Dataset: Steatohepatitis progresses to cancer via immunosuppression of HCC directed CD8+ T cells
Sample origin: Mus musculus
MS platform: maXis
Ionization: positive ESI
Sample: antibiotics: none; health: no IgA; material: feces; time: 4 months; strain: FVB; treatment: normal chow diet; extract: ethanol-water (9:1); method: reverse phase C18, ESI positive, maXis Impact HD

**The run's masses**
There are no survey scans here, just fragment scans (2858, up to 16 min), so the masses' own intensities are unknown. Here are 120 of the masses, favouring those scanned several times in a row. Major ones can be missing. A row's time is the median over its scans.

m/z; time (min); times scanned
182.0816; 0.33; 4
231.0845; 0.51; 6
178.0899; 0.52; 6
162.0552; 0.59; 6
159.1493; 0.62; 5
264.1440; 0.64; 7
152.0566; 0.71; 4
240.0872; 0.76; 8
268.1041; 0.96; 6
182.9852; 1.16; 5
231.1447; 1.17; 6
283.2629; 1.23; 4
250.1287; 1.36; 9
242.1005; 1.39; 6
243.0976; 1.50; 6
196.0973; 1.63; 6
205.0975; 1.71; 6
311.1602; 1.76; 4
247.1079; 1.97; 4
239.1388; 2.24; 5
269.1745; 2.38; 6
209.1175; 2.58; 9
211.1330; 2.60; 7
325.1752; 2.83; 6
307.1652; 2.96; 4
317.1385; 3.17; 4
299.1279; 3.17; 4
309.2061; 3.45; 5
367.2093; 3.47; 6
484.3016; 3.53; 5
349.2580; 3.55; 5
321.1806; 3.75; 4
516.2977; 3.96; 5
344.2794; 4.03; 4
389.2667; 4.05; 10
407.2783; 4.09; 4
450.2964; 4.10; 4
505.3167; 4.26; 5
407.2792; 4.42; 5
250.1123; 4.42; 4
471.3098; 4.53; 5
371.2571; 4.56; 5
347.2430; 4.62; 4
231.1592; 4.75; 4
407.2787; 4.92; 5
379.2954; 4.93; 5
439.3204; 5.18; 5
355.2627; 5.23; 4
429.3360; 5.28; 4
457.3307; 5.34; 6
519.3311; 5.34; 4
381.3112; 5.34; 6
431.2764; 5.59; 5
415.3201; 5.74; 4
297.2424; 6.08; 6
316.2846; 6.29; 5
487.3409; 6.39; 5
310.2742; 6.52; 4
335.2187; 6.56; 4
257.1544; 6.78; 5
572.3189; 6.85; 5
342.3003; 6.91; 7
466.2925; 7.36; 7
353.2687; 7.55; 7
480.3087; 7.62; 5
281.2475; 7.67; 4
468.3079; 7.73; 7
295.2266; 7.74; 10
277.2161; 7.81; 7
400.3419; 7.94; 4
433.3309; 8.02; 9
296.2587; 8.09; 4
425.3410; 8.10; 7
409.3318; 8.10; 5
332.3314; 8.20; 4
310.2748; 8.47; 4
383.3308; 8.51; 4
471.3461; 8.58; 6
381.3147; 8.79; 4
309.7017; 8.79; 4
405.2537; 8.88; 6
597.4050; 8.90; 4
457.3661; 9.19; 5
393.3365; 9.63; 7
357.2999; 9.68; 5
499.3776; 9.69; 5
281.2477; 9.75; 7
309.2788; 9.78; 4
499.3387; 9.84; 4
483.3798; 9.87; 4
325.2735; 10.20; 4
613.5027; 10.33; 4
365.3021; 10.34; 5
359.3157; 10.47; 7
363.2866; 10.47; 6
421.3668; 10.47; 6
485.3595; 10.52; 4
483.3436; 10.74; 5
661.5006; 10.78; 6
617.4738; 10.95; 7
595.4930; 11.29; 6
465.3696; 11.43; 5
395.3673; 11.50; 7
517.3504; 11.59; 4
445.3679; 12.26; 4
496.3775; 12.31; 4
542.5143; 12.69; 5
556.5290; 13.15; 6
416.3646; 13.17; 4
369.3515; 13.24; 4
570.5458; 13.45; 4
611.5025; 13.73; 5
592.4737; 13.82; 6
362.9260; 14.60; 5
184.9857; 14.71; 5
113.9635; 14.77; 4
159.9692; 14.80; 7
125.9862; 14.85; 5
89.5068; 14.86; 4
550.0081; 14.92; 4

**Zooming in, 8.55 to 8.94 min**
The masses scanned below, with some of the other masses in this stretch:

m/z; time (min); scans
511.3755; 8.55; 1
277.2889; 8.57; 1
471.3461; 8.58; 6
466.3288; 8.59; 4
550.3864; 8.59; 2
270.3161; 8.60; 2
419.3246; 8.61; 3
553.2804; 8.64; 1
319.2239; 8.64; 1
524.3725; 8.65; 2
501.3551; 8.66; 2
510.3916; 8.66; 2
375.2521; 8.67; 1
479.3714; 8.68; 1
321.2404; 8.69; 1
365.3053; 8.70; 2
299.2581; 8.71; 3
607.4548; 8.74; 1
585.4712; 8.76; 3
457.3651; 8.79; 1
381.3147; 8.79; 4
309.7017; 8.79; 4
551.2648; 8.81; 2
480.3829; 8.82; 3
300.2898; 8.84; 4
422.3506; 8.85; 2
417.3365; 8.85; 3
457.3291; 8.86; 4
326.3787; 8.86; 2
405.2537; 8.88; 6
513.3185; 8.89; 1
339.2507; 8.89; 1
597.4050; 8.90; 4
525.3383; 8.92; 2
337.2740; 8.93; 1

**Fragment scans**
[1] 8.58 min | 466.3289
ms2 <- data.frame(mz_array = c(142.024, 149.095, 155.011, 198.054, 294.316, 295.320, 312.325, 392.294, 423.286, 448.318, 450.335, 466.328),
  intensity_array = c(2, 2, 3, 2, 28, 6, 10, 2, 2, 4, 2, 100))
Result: Ion C23H49NO6P+, likely [M+H]+ of C23H48NO6P; structure open. Likely class: Glycerophospholipids.
Fragment ions:
- m/z 466.328 precursor
- m/z 448.318 C23H47NO5P+ loss of H2O
- m/z 423.286 C21H44O6P+ loss of C2H5N
- m/z 392.294 C20H43NO4P+ loss of C3H6O2
- m/z 312.325 C20H42NO+ loss of C3H7O5P
- m/z 294.316 C20H40N+ loss of C3H9O6P
- m/z 155.011 C3H8O5P+
- m/z 149.095 C10H13O+
Ranked candidates for C23H48NO6P [M+H]+:
- CCCCCCCCC=CCCCCCCCCNCCOP(=O)(O)OCC(O)CO (in silico) (9%)
- something else (91%)

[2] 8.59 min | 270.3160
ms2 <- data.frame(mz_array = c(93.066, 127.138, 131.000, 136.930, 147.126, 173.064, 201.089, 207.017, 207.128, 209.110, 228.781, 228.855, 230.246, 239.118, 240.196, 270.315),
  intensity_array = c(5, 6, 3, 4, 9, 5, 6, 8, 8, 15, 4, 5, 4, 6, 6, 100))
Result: Tentative composition C18H40N+. This scan alone may not settle the call.

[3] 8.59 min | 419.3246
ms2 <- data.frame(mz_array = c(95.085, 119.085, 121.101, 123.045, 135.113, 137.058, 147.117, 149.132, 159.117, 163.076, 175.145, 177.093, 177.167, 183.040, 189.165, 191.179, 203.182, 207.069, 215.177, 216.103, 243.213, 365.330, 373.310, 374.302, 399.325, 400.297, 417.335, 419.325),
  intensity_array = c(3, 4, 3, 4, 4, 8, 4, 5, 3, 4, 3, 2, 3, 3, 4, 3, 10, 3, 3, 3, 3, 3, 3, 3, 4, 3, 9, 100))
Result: Tentative composition C23H44N2NaO3+. This ion alone may not settle the call.
Fragment ions:
- m/z 419.325 precursor
- m/z 374.302 C22H41NNaO2+ loss of CH3NO
- m/z 191.179 C14H23+
- m/z 189.165 C14H21+
- m/z 163.076 C10H11O2+
- m/z 159.117 C12H15+
- m/z 149.132 C11H17+
- m/z 147.117 C11H15+
- m/z 137.058 C6H10NaO2+
- m/z 135.113 C5H15N2O2+
- m/z 123.045 C7H7O2+
- m/z 121.101 C9H13+
- m/z 119.085 C9H11+
- m/z 95.085 C7H11+

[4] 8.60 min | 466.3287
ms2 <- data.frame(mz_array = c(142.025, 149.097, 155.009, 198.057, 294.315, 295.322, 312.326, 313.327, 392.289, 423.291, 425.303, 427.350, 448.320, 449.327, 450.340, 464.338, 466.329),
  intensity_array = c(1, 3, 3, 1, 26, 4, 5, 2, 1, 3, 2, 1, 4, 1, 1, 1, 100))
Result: Ion C23H49NO6P+, likely [M+H]+ of C23H48NO6P; structure open. Likely class: Glycerophospholipids.
Fragment ions:
- m/z 466.329 precursor
- m/z 448.320 C23H47NO5P+ loss of H2O
- m/z 425.303 C21H46O6P+ loss of C2H3N
- m/z 312.326 C20H42NO+ loss of C3H7O5P
- m/z 294.315 C20H40N+ loss of C3H9O6P
- m/z 149.097 C10H13O+
Ranked candidates for C23H48NO6P [M+H]+:
- CCCCCCCCC=CCCCCCCCCNCCOP(=O)(O)OCC(O)CO (in silico) (9%)
- something else (91%)

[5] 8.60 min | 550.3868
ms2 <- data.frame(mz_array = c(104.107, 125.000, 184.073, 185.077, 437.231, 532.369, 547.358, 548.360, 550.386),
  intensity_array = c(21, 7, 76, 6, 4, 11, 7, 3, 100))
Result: LPC 20:1, C28H56NO7P, [M+H]+; lysophosphatidylcholine by its class-specific fragments. Double-bond position and branching are not determined.
Fragment ions:
- m/z 550.386 precursor
- m/z 184.073 C5H15NO4P+
- m/z 125.000 C2H6O4P+
- m/z 104.107 C5H14NO+

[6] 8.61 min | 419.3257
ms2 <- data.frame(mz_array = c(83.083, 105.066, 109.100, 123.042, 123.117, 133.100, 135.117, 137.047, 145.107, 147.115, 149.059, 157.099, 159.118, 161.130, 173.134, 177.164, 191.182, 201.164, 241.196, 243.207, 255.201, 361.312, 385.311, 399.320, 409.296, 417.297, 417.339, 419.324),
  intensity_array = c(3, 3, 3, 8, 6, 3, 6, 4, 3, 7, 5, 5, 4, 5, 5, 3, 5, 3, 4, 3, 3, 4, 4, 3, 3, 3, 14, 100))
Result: Losses from the precursor: HF to 399.320. By mass alone: 135.117 C10H15+, 123.117 C9H15+, 105.066 C3H9N2O2+.

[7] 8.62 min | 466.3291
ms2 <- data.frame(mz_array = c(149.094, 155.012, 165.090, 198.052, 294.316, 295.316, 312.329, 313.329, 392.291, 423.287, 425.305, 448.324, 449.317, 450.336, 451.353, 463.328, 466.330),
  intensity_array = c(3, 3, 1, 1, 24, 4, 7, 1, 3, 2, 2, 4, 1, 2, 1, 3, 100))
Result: A weak lead: LPE O-18:1, C23H48NO6P, [M+H]+. This scan alone may not settle the call.
Fragment ions:
- m/z 466.330 precursor
- m/z 423.287 C21H44O6P+ loss of C2H5N
- m/z 392.291 C20H43NO4P+ loss of C3H6O2
- m/z 294.316 C20H40N+ loss of C3H9O6P
- m/z 198.052 C5H13NO5P+

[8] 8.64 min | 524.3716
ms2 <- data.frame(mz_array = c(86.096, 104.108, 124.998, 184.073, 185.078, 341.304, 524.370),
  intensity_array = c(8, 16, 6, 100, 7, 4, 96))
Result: LPC 18:0, C26H54NO7P, [M+H]+; lysophosphatidylcholine by its class-specific fragments.
Fragment ions:
- m/z 524.370 precursor
- m/z 341.304 C21H41O3+ loss of C5H14NO4P
- m/z 184.073 C5H15NO4P+
- m/z 86.096 C5H12N+

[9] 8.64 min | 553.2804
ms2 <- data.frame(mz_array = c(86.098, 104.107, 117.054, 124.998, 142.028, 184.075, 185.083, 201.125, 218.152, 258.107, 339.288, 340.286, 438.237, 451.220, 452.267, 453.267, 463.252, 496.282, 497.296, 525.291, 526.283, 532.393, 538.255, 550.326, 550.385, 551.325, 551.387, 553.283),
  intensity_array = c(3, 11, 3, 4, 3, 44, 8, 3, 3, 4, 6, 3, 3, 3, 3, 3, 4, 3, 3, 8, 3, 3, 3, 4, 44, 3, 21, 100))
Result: By mass alone: 117.054 C5H9O3+, 104.107 C5H14NO+.

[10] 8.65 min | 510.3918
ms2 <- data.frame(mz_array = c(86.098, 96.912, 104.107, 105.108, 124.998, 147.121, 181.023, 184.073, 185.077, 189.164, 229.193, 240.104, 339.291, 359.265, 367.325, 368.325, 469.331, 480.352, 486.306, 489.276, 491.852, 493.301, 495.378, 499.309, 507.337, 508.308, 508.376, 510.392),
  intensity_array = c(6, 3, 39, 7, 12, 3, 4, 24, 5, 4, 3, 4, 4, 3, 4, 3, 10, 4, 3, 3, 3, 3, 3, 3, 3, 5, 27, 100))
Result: Ion formula C26H57NO6P+; adduct and structure open. This scan alone may not settle the call.

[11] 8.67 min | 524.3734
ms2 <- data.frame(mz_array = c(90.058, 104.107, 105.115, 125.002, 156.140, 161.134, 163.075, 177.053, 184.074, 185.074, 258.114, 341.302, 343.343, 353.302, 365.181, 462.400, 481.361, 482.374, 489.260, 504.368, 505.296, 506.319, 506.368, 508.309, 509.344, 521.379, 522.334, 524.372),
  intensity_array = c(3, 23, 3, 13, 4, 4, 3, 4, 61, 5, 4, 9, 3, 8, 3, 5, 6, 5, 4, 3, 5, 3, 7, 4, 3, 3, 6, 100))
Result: Lipid: LPC 18:0 (C26H54NO7P, [M+H]+).
Fragment ions:
- m/z 524.372 precursor
- m/z 184.074 C5H15NO4P+
- m/z 163.075 C10H11O2+
- m/z 104.107 C5H14NO+

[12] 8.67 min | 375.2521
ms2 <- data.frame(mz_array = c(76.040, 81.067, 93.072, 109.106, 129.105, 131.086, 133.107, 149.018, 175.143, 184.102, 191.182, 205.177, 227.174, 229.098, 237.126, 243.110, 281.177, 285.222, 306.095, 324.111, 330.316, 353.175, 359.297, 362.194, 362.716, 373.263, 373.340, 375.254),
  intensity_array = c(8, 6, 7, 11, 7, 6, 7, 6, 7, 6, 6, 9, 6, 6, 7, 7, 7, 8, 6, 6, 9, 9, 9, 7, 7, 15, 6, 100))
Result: Tentative composition C23H35O4+.

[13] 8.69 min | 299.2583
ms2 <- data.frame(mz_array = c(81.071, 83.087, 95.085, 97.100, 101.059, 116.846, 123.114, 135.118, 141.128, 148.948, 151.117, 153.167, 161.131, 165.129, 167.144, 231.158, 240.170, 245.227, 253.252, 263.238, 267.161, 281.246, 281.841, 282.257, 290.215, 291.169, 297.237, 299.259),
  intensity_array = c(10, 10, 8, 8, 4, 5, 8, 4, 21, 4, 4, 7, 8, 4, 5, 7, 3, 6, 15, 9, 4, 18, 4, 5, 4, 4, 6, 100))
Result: Ion formula C18H35O3+; adduct and structure open.

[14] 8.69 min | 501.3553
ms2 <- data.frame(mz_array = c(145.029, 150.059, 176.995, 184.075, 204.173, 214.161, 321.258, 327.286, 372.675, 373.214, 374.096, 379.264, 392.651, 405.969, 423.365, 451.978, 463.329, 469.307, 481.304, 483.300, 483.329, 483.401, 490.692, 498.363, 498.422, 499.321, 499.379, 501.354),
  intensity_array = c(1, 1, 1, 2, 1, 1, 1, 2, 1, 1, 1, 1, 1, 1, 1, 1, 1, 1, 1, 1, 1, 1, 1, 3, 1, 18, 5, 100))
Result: Tentative composition C29H50NaO5+. This ion alone may not settle the call.

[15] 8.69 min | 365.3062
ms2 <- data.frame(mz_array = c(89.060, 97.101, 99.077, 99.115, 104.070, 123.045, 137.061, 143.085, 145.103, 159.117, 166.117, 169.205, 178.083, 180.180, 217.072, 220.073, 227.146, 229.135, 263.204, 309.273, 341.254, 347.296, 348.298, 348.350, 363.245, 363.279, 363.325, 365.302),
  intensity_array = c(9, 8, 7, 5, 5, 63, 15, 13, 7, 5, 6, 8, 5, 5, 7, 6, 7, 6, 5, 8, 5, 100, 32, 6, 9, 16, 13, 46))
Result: Tentative composition C23H41O3+. This scan alone may not settle the call.

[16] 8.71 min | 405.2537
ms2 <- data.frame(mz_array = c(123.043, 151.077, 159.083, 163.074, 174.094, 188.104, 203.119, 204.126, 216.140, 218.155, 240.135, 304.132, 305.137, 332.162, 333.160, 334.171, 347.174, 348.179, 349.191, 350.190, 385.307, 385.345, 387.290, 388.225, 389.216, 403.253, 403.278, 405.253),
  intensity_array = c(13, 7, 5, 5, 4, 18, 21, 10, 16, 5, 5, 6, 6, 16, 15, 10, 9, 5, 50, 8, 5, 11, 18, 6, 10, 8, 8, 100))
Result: Tentative composition C26H33N2O2+.

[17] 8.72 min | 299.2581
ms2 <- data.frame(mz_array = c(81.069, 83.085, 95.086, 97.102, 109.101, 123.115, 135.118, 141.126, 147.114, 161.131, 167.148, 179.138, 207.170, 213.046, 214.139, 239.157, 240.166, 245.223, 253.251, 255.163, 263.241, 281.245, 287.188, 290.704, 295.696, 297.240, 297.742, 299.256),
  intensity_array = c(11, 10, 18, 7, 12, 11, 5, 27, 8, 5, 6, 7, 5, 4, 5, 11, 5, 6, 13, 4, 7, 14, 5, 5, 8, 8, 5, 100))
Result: Ion formula C18H35O3+; adduct and structure open.

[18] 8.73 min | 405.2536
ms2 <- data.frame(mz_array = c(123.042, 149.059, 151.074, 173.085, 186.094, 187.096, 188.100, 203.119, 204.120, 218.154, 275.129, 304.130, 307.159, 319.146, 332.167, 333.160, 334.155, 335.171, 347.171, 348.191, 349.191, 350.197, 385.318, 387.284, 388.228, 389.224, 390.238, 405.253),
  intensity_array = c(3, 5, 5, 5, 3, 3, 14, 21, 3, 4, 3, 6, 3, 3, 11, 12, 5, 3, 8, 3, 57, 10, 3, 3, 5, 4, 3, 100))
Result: Tentative composition C26H33N2O2+. This scan alone may not settle the call.
Fragment ions:
- m/z 405.253 precursor
- m/z 389.224 C25H29N2O2+ loss of CH4
- m/z 388.228 C26H30NO2+ loss of NH3
- m/z 349.191 C22H25N2O2+ loss of C4H8
- m/z 333.160 C21H21N2O2+ loss of C5H12
- m/z 218.154 C14H20NO+ loss of C12H13NO
- m/z 203.119 C12H15N2O+
- m/z 149.059 C9H9O2+

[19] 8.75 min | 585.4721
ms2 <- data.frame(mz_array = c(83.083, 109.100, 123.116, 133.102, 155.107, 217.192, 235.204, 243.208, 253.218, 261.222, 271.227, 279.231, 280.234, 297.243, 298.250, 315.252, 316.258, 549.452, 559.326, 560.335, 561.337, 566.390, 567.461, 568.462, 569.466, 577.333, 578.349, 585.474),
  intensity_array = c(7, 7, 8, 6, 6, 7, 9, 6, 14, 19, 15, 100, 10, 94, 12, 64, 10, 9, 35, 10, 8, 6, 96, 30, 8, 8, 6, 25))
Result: Tentative composition C34H65O7+.
Fragment ions:
- m/z 585.474 precursor
- m/z 567.461 C34H63O6+ loss of H2O
- m/z 549.452 C34H61O5+ loss of 2 H2O
- m/z 315.252 C18H35O4+
- m/z 297.243 C18H33O3+
- m/z 279.231 C18H31O2+
- m/z 271.227 C16H31O3+
- m/z 261.222 C18H29O+
- m/z 155.107 C9H15O2+
- m/z 123.116 C9H15+

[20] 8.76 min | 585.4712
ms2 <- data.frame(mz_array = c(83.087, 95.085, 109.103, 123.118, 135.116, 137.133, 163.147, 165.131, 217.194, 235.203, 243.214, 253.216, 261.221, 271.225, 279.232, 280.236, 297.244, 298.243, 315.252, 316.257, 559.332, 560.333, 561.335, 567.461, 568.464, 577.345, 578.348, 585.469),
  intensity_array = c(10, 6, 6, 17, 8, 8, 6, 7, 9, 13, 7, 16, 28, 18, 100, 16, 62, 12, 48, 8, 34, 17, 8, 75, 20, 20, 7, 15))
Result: Tentative composition C34H65O7+. This scan alone may not settle the call.
Fragment ions:
- m/z 585.469 precursor
- m/z 567.461 C34H63O6+ loss of H2O
- m/z 315.252 C18H35O4+
- m/z 279.232 C18H31O2+
- m/z 261.221 C18H29O+
- m/z 253.216 C16H29O2+
- m/z 217.194 C16H25+
- m/z 137.133 C10H17+
- m/z 135.116 C10H15+
- m/z 123.118 C9H15+
- m/z 95.085 C7H11+

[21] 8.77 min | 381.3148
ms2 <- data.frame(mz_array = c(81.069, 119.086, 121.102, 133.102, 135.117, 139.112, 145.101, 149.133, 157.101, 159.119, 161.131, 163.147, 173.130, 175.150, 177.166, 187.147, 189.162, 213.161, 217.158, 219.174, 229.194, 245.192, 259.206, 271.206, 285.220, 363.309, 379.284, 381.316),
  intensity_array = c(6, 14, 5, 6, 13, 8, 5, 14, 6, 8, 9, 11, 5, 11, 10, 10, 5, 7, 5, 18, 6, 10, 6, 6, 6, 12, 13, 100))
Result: Tentative composition C27H41O+.

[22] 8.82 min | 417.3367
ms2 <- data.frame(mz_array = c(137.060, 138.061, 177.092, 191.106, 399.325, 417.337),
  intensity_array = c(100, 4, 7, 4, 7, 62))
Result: Ion formula C27H45O3+; adduct and structure open.
Fragment ions:
- m/z 417.337 precursor
- m/z 399.325 C27H43O2+ loss of H2O
- m/z 191.106 C12H15O2+
- m/z 177.092 C11H13O2+
- m/z 137.060 C8H9O2+

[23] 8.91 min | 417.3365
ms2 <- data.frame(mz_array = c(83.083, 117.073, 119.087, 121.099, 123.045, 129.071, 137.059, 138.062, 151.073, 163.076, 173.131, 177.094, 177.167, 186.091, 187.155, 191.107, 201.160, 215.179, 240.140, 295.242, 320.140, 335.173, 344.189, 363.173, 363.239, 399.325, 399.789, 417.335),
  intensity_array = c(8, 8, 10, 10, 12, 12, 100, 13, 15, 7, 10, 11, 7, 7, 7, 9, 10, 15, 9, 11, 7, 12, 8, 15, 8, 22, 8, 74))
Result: Ion formula C27H45O3+; adduct and structure open.
Fragment ions:
- m/z 417.335 precursor
- m/z 399.325 C27H43O2+ loss of H2O
- m/z 215.179 C16H23+
- m/z 191.107 C12H15O2+
- m/z 163.076 C10H11O2+
- m/z 137.059 C8H9O2+
- m/z 129.071 C10H9+
- m/z 123.045 C7H7O2+

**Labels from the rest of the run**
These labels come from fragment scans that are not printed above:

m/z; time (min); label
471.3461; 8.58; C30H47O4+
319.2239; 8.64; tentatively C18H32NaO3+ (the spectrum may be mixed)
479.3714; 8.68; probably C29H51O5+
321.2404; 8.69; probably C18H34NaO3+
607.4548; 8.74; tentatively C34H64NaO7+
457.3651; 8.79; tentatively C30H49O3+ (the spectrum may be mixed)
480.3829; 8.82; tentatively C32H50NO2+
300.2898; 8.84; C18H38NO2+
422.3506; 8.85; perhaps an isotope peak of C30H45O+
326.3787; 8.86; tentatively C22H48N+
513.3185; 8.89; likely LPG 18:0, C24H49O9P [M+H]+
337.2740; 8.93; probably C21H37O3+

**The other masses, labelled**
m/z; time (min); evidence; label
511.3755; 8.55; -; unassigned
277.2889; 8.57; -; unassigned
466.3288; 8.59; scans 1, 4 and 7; tentatively LPE O-18:1, C23H48NO6P [M+H]+
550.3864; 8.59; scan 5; LPC 20:1, C28H56NO7P [M+H]+
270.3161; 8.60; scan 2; tentatively C18H40N+
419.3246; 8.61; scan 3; tentatively C23H44N2NaO3+
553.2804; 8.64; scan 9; unassigned
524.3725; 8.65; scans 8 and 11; LPC 18:0, C26H54NO7P [M+H]+
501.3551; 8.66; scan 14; tentatively C29H50NaO5+
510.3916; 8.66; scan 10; probably C26H57NO6P+
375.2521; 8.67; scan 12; tentatively C23H35O4+
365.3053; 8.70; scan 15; tentatively C23H41O3+
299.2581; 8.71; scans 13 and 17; probably C18H35O3+
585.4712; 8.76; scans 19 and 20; tentatively C34H65O7+
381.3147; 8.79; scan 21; tentatively C27H41O+
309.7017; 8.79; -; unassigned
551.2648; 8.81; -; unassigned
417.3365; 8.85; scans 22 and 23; C27H45O3+
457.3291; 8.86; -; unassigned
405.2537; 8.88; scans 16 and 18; tentatively C26H33N2O2+
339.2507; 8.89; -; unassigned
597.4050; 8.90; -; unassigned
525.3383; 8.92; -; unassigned